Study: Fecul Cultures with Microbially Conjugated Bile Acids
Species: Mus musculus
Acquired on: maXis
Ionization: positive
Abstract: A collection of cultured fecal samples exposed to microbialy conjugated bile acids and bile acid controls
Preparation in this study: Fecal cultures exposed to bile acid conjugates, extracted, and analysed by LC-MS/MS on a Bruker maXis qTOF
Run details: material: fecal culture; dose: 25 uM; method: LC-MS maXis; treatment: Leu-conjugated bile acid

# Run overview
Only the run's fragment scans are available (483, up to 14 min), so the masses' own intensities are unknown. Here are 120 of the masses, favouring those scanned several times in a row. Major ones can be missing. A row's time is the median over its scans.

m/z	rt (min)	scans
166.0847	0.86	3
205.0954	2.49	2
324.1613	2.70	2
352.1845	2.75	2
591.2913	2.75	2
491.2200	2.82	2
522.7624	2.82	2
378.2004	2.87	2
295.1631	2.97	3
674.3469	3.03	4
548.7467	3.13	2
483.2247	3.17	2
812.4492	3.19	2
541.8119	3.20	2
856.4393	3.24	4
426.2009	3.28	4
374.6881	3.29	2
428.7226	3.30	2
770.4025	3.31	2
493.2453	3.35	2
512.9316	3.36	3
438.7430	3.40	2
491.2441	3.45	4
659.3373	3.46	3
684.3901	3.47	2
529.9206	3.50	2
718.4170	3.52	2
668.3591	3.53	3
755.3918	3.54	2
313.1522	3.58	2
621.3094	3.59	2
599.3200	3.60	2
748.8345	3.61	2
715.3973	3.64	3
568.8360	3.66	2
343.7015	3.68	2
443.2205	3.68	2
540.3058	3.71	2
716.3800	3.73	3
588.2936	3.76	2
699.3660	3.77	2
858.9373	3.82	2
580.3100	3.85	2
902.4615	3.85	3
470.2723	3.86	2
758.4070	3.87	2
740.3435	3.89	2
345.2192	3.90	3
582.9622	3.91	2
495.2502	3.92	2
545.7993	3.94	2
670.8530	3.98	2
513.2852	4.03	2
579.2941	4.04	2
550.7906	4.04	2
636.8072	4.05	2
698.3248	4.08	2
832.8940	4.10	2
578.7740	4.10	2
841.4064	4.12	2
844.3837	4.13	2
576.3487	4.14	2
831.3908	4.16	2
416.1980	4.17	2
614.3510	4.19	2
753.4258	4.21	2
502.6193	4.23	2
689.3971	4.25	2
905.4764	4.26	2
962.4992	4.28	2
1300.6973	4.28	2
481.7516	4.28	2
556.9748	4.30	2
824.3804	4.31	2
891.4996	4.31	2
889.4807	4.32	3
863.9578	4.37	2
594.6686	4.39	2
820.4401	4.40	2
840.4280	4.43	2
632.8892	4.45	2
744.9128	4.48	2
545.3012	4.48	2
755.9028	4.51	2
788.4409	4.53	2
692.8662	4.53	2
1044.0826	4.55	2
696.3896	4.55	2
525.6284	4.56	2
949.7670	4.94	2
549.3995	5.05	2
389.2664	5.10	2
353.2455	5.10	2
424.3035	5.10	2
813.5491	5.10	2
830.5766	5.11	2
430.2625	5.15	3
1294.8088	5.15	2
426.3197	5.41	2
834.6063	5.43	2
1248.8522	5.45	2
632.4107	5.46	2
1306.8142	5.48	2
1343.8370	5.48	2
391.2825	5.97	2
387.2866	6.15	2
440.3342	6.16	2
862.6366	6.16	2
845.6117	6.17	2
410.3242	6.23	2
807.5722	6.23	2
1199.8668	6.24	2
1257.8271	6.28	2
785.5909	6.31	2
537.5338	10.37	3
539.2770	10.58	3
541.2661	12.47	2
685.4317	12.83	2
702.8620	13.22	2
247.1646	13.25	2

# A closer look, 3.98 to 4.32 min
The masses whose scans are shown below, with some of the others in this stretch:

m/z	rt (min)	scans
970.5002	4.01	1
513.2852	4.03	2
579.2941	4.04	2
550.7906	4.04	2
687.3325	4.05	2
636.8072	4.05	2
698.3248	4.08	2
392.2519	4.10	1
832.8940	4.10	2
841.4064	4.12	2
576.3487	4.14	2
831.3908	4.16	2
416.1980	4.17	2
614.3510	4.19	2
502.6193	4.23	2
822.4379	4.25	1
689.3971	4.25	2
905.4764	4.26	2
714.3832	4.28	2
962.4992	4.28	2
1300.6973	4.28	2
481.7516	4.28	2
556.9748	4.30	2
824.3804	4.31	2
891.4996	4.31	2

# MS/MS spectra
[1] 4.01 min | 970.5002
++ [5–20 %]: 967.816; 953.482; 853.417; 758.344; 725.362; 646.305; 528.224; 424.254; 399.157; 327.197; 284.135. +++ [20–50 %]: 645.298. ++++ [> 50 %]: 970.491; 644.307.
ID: Tentative composition C45H68N11O13+. This spectrum alone may not be enough to confirm it.

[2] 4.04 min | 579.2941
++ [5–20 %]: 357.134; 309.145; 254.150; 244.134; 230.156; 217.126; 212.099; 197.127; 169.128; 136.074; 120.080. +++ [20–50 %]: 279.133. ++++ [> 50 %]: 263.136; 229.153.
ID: Tentative composition C28H43N4O9+. This spectrum alone may not be enough to confirm it.
Peak formulas, by exact mass:
120.080 C8H10N+
136.074 C8H10NO+
197.127 C10H17N2O2+
212.099 C9H14N3O3+
217.126 C8H17N4O3+
229.153 C11H21N2O3+
254.150 C17H20NO+
263.136 C14H19N2O3+
309.145 C20H21O3+
357.134 C14H21N4O7+

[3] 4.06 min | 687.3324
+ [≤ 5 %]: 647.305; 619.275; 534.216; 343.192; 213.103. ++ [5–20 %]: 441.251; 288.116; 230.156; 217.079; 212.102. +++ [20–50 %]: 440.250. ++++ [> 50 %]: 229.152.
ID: No confident formula. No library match.

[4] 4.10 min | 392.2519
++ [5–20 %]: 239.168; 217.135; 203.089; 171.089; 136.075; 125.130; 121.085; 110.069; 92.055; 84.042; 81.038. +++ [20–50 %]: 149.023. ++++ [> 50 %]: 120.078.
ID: Tentative composition C21H34N3O4+.
Peak formulas, by exact mass:
84.042 C4H6NO+
110.069 C5H8N3+
120.078 C8H10N+
121.085 C5H13O3+
125.130 C9H17+
136.075 C8H10NO+
149.023 C8H5O3+
171.089 C11H11N2+
Possible structures for C21H33N3O4 [M+H]+ (probability):
Phe-Ile-Ile, CCC(C)C(NC(=O)C(NC(=O)C(N)Cc1ccccc1)C(C)CC)C(=O)O: 0.13
Phe-Leu-Ile, CCC(C)C(NC(=O)C(CC(C)C)NC(=O)C(N)Cc1ccccc1)C(=O)O: 0.04
not listed: 0.83

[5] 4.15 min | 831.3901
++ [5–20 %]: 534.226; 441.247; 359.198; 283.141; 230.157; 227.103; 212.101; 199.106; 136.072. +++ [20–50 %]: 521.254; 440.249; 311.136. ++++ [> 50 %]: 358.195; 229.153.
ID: Tentative composition C43H55N6O11+.
Peak formulas, by exact mass:
199.106 C9H15N2O3+
212.101 C9H14N3O3+
229.153 C11H21N2O3+
283.141 C17H19N2O2+
311.136 C18H19N2O3+

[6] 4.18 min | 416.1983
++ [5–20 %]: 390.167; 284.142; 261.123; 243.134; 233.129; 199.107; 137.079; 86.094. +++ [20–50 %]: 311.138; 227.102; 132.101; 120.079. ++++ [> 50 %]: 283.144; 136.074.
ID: By mass alone: 86.094 C5H12N+. Ranked ion formulas (unconfirmed): C22H30N3O3S+ 0.19. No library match.

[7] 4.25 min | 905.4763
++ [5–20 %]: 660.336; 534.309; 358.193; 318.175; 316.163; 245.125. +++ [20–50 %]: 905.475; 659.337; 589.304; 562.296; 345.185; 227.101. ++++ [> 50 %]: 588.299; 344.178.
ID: Tentatively CC(NC(=O)C(NC(=O)C(N)Cc1ccccc1)C(C)C)C(=O)N1CCCC1C(=O)NC(Cc1ccccc1)C(=O)N1CCCC1C(=O)NC(CCC(=O)O)C(=O)NC(C(=O)O)C(C)C or a related isomer (C46H64N8O11, [M+H]+). Likely class: Carboxylic acids and derivatives.

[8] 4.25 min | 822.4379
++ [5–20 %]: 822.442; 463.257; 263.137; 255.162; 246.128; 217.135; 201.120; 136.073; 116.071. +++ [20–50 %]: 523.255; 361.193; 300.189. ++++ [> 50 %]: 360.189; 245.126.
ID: C42H60N7O10+; most likely C42H59N7O10 as [M+H]+. No structure assigned. Likely class: Carboxylic acids and derivatives.
Peak formulas, by exact mass:
116.071 C5H10NO2+
245.126 C14H17N2O2+
263.137 C14H19N2O3+
Possible structures for C42H59N7O10 [M+H]+ (probability):
CC(C)CC(NC(=O)C(N)CO)C(=O)NC(C(=O)NC(Cc1ccc(O)cc1)C(=O)N1CCCC1C(=O)NC(Cc1ccccc1)C(=O)N1CCCC1C(=O)O)C(C)C (in silico): 0.11
CCC(C)C(NC(=O)C(N)CO)C(=O)NC(C(=O)NC(Cc1ccc(O)cc1)C(=O)N1CCCC1C(=O)NC(Cc1ccccc1)C(=O)N1CCCC1C(=O)O)C(C)C (in silico): 0.04
not listed: 0.85

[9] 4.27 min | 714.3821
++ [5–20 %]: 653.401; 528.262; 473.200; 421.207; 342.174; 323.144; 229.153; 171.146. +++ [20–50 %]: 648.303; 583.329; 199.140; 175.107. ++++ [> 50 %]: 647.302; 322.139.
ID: No confident formula. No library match.

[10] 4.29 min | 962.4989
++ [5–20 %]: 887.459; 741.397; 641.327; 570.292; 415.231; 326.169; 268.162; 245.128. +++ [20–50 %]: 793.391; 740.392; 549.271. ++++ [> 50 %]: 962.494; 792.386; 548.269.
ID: C48H68N9O12+; most likely C48H67N9O12 as [M+H]+. No structure assigned. Likely class: Carboxylic acids and derivatives.
Peak formulas, by exact mass:
887.459 C46H63N8O10+ (C2H5NO2 lost)
962.494 C48H68N9O12+ precursor
Possible structures for C48H67N9O12 [M+H]+ (probability):
CC(NC(=O)C(N)C(C)C)C(=O)N1CCCC1C(=O)NC(Cc1ccccc1)C(=O)N1CCCC1C(=O)NC(CCC(=O)O)C(=O)NC(C(=O)NC(Cc1ccccc1)C(=O)NCC(=O)O)C(C)C (in silico): 0.14
not listed: 0.86

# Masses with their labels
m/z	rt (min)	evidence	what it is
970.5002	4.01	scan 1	tentatively C45H68N11O13+
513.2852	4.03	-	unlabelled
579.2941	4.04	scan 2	tentatively C28H43N4O9+
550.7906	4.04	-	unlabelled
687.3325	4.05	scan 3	unlabelled
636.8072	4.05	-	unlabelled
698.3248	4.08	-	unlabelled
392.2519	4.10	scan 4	tentatively C21H34N3O4+
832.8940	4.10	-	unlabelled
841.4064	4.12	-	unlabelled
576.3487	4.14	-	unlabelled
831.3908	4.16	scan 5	tentatively C43H55N6O11+
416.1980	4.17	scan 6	unlabelled
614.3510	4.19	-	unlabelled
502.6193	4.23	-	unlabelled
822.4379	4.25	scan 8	probably C42H59N7O10 [M+H]+
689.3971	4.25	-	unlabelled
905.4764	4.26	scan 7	tentatively CC(NC(=O)C(NC(=O)C(N)Cc1ccccc1)C(C)C)C(=O)N1CCCC1C(=O)NC(Cc1ccccc1)C(=O)N1CCCC1C(=O)NC(CCC(=O)O)C(=O)NC(C(=O)O)C(C)C or an isomer, C46H64N8O11 [M+H]+
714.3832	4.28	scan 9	unlabelled
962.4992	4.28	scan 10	probably C48H67N9O12 [M+H]+
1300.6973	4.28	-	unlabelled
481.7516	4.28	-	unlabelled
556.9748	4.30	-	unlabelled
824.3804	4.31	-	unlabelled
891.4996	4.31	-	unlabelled